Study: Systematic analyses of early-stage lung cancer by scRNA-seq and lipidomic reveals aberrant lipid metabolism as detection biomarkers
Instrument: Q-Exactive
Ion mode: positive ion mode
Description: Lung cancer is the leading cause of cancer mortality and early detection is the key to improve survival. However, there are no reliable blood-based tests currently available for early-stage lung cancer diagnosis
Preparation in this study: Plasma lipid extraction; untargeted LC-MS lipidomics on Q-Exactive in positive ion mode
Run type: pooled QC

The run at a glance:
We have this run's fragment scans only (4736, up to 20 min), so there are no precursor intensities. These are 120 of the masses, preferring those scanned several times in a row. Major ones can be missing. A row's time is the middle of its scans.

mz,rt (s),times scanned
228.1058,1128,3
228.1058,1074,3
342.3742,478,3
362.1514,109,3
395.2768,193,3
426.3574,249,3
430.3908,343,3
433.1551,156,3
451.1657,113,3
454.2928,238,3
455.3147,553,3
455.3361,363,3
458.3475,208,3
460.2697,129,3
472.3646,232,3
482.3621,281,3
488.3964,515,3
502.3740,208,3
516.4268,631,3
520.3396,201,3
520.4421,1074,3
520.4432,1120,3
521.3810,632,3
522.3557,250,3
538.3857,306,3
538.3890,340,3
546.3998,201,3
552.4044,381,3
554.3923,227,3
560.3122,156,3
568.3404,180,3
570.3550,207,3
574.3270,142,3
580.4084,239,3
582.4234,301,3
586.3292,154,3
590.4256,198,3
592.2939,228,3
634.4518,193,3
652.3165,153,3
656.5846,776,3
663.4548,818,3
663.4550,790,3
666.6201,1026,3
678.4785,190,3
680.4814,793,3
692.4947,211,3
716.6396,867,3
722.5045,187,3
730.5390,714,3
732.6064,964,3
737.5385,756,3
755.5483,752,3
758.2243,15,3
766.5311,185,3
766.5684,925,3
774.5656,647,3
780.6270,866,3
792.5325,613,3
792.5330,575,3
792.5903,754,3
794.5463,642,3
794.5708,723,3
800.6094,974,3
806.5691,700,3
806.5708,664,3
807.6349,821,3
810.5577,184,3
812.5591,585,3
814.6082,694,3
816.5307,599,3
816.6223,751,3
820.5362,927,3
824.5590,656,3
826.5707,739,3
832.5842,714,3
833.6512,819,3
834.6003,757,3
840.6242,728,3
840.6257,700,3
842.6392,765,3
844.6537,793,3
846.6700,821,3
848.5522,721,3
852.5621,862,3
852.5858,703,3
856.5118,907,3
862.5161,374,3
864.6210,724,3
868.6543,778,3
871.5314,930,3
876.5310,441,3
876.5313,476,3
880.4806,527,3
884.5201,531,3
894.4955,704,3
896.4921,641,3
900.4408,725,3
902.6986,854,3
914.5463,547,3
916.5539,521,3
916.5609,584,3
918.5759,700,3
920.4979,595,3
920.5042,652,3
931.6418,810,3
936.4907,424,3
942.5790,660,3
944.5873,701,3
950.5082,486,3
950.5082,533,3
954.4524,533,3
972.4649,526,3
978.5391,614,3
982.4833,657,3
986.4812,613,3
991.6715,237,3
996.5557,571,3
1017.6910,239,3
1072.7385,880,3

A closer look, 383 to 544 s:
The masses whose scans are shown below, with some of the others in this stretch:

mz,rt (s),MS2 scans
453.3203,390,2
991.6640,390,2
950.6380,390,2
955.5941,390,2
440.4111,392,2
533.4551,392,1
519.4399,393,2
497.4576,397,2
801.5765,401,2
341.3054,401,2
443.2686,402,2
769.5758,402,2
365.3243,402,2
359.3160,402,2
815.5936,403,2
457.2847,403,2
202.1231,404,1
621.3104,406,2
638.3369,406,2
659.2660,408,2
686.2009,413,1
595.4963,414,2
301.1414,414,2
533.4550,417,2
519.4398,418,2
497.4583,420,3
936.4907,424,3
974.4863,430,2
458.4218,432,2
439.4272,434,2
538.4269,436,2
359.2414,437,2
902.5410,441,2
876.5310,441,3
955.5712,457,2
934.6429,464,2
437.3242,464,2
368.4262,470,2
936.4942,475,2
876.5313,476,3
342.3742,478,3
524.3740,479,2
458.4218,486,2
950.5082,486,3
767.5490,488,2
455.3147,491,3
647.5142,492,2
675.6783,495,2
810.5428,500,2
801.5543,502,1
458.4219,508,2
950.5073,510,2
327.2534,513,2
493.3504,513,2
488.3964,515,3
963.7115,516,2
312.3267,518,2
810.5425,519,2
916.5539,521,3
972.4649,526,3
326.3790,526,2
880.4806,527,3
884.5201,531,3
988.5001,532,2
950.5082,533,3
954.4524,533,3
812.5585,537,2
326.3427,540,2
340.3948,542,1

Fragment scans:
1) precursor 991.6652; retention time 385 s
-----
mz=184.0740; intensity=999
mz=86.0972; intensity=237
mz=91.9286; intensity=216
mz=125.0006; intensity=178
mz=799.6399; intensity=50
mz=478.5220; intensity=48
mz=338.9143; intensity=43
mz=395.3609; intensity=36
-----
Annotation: A weak lead: LPC 16:0 or its isomer PC O-16:0, C24H50NO7P, [2M+H]+. Another ion of the same compound would help confirm this.

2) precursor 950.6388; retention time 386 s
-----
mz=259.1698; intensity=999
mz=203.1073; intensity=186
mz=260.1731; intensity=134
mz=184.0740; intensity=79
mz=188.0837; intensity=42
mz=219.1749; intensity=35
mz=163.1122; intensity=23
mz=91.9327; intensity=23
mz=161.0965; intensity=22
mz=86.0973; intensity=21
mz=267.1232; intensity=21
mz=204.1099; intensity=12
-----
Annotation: Ion formula probably C56H88NO11+.

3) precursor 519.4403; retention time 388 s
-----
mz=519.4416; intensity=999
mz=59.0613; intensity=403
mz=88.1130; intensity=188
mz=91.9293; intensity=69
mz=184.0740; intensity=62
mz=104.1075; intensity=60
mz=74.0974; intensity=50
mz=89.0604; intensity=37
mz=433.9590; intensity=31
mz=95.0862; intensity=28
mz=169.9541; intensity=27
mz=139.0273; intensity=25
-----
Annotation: The ion is C31H60NaO4+. Another ion of the same compound would help confirm this.

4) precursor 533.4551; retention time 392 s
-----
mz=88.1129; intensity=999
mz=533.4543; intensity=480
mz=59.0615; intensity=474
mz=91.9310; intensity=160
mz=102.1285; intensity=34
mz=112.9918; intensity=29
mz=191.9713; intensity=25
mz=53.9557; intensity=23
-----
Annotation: The ion is C32H62NaO4+. Another ion of the same compound would help confirm this. Much of the strong signal is not assigned to this ion.

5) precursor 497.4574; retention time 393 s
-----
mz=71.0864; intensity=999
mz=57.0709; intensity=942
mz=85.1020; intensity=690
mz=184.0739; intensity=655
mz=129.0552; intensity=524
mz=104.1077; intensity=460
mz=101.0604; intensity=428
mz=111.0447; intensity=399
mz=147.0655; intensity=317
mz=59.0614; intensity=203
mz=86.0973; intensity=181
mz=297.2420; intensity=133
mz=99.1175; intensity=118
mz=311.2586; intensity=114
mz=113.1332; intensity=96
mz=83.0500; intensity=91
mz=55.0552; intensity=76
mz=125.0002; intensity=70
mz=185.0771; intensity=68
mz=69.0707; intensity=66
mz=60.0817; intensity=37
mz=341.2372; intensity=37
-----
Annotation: Fragments with one fitting formula: 104.1077 C5H14NO+, 85.1020 C6H13+, 71.0864 C5H11+, 59.0614 C2H7N2+, 57.0709 C4H9+. Commonly read as 104.1077 (choline), though other structures fit.

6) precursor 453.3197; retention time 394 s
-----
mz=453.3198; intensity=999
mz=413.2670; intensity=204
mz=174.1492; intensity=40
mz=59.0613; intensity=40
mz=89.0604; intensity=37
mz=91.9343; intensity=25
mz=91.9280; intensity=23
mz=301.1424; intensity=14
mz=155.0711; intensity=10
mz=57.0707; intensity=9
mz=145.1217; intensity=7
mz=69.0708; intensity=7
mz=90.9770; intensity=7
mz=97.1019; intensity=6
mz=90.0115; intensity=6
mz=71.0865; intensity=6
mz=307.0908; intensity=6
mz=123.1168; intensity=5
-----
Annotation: Ion formula probably C24H46NaO6+. This scan alone may not settle the call.

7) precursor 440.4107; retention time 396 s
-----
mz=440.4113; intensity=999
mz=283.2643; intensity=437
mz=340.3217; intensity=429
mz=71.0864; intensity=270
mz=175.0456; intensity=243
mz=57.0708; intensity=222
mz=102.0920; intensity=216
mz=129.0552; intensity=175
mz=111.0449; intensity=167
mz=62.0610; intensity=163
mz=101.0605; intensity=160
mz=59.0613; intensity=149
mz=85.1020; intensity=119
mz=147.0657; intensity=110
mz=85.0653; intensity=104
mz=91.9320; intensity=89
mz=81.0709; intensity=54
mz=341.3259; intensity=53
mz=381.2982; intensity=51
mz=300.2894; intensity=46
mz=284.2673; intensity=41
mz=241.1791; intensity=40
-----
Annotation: Ion formula probably C27H54NO3+.
Chance of each structure for C27H53NO3 [M+H]+:
15% Pentacosanoylglycine, CCCCCCCCCCCCCCCCCCCCCCCCC(=O)NCC(=O)O
6% 9-(octadecylamino)-9-oxononanoic acid, CCCCCCCCCCCCCCCCCCNC(=O)CCCCCCCC(=O)O
79% other

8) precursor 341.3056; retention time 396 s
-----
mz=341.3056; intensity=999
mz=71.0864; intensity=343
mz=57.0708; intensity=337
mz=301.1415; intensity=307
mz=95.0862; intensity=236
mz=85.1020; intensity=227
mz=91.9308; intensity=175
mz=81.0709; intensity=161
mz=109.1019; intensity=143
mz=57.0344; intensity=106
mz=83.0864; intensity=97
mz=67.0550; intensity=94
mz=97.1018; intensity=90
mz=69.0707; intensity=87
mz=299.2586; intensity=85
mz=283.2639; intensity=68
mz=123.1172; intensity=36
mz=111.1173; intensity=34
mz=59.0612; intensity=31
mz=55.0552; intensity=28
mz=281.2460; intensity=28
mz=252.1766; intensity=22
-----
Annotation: Ion formula probably C21H41O3+.

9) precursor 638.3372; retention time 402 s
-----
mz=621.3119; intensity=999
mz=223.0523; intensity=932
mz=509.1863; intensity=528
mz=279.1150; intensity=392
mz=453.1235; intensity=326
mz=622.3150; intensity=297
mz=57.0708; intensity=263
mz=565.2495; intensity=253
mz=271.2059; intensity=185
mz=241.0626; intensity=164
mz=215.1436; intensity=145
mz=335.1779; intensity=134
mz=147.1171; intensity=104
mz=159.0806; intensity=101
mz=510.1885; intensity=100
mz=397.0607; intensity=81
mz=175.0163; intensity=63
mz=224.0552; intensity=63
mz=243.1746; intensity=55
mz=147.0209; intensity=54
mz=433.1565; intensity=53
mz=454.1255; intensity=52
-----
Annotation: [M+NH4]+ of C33H50O7P2; best candidate, uncertain: CC(C)(C)c1ccc(OP2OCC3(CO2)COP(=O)(Oc2ccc(C(C)(C)C)cc2C(C)(C)C)OC3)c(C(C)(C)C)c1.
Chance of each structure for C33H50O7P2 [M+NH4]+:
55% CC(C)(C)c1ccc(OP2OCC3(CO2)COP(=O)(Oc2ccc(C(C)(C)C)cc2C(C)(C)C)OC3)c(C(C)(C)C)c1
45% other

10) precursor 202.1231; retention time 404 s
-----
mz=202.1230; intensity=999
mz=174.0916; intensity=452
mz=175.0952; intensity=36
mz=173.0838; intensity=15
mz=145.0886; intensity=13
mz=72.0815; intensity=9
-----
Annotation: [M+H]+ of C13H15NO; best candidate, uncertain: 6-ethoxy-2,4-dimethylquinoline, CCOc1ccc2nc(C)cc(C)c2c1.
Chance of each structure for C13H15NO [M+H]+:
67% 6-ethoxy-2,4-dimethylquinoline, CCOc1ccc2nc(C)cc(C)c2c1
33% other

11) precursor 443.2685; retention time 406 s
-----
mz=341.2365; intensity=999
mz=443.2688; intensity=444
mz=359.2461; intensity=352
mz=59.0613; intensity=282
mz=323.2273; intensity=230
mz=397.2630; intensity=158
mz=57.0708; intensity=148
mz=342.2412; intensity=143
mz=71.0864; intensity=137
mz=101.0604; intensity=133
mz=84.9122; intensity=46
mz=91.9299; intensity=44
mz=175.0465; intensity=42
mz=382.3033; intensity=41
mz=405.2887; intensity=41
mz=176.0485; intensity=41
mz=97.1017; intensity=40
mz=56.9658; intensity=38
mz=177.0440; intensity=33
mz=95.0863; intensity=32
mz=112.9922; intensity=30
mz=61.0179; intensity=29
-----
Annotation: Tentative formulas, best first: C21H39N4O4S+ 0.20. Losses from the precursor: CH2O2 to 397.2630. Fragments with one fitting formula: 71.0864 C5H11+, 59.0613 C2H7N2+, 57.0708 C4H9+.

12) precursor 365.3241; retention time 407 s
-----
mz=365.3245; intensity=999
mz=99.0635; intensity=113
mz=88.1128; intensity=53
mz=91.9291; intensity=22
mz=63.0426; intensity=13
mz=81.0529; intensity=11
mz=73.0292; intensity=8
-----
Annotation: Fragments with one fitting formula: 88.1128 C5H14N+, 73.0292 C3H5O2+.

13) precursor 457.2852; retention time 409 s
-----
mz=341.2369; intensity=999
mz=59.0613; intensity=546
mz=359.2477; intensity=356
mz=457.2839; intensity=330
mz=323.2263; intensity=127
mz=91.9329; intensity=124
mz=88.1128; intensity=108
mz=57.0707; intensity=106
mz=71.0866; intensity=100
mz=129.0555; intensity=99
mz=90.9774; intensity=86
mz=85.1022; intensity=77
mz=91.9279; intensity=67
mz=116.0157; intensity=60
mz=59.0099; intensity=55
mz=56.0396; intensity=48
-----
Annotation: Fragments with one fitting formula: 88.1128 C5H14N+, 85.1022 C6H13+, 71.0866 C5H11+, 59.0613 C2H7N2+, 57.0707 C4H9+.

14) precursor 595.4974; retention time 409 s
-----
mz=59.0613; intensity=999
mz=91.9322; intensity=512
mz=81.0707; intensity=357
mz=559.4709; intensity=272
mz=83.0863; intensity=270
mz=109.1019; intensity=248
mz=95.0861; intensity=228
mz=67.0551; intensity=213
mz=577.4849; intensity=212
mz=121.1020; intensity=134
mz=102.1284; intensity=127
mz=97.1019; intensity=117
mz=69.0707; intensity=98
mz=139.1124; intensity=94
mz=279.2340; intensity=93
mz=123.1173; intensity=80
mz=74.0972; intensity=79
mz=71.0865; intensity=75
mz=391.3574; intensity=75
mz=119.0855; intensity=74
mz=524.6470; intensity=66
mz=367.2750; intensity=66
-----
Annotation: Ion formula probably C36H67O6+. This scan alone may not settle the call.

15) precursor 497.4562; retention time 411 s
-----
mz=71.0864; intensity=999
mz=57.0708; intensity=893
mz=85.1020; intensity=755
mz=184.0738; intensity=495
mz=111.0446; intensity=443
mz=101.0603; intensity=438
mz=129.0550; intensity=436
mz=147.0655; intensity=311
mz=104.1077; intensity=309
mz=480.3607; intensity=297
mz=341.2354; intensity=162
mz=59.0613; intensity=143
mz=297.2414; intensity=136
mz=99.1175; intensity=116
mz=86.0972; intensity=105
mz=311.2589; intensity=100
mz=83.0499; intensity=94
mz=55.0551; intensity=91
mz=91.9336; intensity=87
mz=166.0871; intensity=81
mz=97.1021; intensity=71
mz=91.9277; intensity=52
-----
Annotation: Fragments with one fitting formula: 104.1077 C5H14NO+, 85.1020 C6H13+, 71.0864 C5H11+, 59.0613 C2H7N2+, 57.0708 C4H9+. Commonly read as 104.1077 (choline), though other structures fit.

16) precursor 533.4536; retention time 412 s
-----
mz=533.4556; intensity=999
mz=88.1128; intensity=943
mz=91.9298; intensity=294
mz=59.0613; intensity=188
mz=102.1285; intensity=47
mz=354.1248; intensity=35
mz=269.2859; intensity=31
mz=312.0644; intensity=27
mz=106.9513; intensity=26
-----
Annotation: The ion is C32H62NaO4+. Another ion of the same compound would help confirm this. Much of the strong signal is not assigned to this ion.

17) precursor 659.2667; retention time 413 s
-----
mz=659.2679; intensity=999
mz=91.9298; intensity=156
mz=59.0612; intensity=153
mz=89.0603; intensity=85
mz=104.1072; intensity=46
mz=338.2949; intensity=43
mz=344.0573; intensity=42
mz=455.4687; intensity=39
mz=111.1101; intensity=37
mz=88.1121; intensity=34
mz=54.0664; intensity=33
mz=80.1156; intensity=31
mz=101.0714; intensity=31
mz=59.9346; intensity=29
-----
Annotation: Comes out with scan 9, and together they fit one molecule, C33H50O7P2, as [M+NH4]+ there and [M+K]+ here. The ion is then C33H50KO7P2+.

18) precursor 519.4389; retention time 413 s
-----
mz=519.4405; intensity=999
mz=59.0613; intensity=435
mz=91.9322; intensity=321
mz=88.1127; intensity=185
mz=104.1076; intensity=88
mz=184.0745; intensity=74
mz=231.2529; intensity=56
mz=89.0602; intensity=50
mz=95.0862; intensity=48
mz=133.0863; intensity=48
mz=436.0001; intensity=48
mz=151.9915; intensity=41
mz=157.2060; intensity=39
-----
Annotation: The ion is C31H60NaO4+. Another ion of the same compound would help confirm this.

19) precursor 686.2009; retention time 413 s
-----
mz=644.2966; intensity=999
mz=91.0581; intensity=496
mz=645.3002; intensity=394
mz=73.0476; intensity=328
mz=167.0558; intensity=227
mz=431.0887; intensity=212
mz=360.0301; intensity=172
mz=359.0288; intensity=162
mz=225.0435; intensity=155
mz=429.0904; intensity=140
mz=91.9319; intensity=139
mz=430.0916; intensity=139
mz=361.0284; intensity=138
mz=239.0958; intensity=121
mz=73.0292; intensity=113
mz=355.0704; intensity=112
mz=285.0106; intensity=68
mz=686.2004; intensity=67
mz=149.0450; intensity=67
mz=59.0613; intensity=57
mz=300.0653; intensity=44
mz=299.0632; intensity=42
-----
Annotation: Fragments with one fitting formula: 73.0292 C3H5O2+, 59.0613 C2H7N2+.

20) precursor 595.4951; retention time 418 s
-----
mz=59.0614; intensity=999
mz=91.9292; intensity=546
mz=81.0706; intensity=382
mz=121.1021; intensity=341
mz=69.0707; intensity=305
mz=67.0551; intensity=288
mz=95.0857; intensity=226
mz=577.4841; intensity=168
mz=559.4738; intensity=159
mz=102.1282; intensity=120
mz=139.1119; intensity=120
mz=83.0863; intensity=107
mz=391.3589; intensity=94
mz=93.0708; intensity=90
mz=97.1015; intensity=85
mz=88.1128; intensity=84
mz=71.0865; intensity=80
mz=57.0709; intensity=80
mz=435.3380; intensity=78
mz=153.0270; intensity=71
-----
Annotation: Ion formula probably C36H67O6+. This scan alone may not settle the call.

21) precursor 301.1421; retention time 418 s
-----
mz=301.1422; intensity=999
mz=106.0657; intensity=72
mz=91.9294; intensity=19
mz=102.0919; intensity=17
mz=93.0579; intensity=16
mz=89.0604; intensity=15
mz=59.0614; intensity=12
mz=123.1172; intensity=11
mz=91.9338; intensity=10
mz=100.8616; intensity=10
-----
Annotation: Fragments with one fitting formula: 123.1172 C9H15+, 106.0657 C7H8N+, 89.0604 C4H9O2+, 59.0614 C2H7N2+. Commonly read as 89.0604 (polyethylene glycol unit), though other structures fit.

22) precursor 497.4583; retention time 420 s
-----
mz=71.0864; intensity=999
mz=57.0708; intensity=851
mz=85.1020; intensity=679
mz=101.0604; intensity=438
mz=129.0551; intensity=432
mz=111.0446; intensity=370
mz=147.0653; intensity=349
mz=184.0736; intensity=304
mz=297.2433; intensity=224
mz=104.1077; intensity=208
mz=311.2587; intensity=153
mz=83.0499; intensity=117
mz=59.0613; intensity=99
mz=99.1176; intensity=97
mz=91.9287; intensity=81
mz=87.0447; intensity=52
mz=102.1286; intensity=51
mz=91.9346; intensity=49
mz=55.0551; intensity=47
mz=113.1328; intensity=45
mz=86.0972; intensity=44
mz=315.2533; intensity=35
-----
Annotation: Fragments with one fitting formula: 104.1077 C5H14NO+, 85.1020 C6H13+, 71.0864 C5H11+, 59.0613 C2H7N2+, 57.0708 C4H9+. Commonly read as 104.1077 (choline), though other structures fit.

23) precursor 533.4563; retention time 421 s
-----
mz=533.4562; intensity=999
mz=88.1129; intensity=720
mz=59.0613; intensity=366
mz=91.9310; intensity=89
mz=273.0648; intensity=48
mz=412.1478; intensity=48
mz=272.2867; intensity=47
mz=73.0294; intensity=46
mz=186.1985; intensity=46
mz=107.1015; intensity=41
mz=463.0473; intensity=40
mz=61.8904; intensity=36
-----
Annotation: The ion is C32H62NaO4+. Another ion of the same compound would help confirm this. Much of the strong signal is not assigned to this ion.

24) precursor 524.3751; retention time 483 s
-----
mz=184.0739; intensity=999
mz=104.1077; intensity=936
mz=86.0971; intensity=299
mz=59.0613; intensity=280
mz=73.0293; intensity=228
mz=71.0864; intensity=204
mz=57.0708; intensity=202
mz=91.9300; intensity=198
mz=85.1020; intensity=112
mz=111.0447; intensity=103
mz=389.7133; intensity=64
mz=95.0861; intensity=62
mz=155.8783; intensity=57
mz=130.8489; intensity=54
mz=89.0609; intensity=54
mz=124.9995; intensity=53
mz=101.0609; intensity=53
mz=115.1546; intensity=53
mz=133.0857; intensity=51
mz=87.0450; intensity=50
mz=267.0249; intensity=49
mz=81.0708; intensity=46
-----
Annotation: The ion is C26H55NO7P+. Likely class: Glycerophospholipids.

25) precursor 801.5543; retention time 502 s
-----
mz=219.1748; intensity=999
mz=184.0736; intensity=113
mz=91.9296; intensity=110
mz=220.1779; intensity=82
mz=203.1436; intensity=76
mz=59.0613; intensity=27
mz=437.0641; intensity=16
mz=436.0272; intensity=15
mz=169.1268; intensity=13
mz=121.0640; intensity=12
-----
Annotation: Ion formula probably C48H73N4O6+.

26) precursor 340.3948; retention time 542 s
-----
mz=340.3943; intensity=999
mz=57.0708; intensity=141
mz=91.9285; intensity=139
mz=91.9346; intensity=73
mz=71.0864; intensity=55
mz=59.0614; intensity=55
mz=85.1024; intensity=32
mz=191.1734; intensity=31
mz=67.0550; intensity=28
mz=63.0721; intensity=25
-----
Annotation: Ion formula probably C23H50N+. May be an in-source fragment.

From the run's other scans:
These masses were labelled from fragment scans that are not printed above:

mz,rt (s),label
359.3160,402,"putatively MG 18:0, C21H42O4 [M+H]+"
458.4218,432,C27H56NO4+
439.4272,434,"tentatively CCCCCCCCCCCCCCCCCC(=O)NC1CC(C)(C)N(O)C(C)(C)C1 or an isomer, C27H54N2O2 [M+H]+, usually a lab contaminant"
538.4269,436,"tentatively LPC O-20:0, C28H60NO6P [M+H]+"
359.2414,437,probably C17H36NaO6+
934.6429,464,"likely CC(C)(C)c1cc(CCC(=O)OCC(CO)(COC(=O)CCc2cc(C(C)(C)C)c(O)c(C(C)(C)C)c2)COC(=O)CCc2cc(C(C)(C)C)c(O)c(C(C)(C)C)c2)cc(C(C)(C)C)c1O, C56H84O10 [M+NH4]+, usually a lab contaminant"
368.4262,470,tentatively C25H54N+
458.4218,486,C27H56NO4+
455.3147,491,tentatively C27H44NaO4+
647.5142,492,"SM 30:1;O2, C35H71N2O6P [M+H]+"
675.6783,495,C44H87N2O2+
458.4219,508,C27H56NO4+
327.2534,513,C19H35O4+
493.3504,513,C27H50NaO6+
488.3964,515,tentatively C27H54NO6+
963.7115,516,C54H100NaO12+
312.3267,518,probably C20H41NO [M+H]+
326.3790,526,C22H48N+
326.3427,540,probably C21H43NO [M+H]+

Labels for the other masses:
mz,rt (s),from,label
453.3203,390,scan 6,tentatively C24H46NaO6+
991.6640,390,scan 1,"tentatively LPC 16:0 or its isomer PC O-16:0, C24H50NO7P [2M+H]+, often an added standard"
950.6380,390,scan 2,tentatively C56H88NO11+
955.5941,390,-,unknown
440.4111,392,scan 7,tentatively C27H54NO3+
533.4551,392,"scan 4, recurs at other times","probably C32H62NaO4+ (the spectrum may be mixed) (perhaps background, or a peak's tail)"
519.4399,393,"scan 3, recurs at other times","probably C31H60NaO4+ (perhaps background, or a peak's tail)"
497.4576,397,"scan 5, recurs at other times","unknown (perhaps background, or a peak's tail)"
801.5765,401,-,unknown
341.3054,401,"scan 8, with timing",probably [M+H-H2O]+ of the molecule that gives 359.3160 (putatively MG 18:0)
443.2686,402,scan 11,unknown
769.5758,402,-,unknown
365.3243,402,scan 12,unknown
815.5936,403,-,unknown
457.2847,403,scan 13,unknown
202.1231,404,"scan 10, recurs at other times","tentatively 6-ethoxy-2,4-dimethylquinoline, C13H15NO [M+H]+ (perhaps background, or a peak's tail)"
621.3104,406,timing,"probably [M+H]+ of the molecule that gives 638.3369 (C33H50O7P2), usually a lab contaminant"
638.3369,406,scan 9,"tentatively CC(C)(C)c1ccc(OP2OCC3(CO2)COP(=O)(Oc2ccc(C(C)(C)C)cc2C(C)(C)C)OC3)c(C(C)(C)C)c1, C33H50O7P2 [M+NH4]+, usually a lab contaminant"
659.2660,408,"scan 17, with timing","probably [M+K]+ of the molecule that gives 638.3369 (C33H50O7P2), usually a lab contaminant"
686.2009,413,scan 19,unknown
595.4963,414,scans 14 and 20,tentatively C36H67O6+
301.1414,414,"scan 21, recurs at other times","unknown (perhaps background, or a peak's tail)"
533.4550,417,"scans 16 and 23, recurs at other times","probably C32H62NaO4+ (the spectrum may be mixed) (perhaps background, or a peak's tail)"
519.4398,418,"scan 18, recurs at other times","probably C31H60NaO4+ (perhaps background, or a peak's tail)"
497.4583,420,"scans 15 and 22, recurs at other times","unknown (perhaps background, or a peak's tail)"
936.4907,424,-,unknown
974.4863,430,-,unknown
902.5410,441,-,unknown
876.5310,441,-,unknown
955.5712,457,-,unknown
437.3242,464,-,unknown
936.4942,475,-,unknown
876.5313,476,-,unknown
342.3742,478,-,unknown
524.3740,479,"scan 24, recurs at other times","C26H55NO7P+ (perhaps background, or a peak's tail)"
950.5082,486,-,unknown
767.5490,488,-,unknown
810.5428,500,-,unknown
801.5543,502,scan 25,tentatively C48H73N4O6+
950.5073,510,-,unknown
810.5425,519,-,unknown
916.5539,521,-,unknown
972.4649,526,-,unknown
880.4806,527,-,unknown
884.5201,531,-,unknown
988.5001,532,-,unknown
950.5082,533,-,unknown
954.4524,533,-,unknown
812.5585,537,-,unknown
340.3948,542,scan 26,tentatively C23H50N+

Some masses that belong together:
- At 402 s, 2 masses probably come from one molecule, putatively MG 18:0 (C21H42O4): 359.3160 [M+H]+ and 341.3054 [M+H-H2O]+.
- At 406 s, 3 masses probably come from one molecule, tentatively CC(C)(C)c1ccc(OP2OCC3(CO2)COP(=O)(Oc2ccc(C(C)(C)C)cc2C(C)(C)C)OC3)c(C(C)(C)C)c1 (C33H50O7P2), usually a lab contaminant: 638.3369 [M+NH4]+, 621.3104 [M+H]+ and 659.2660 [M+K]+.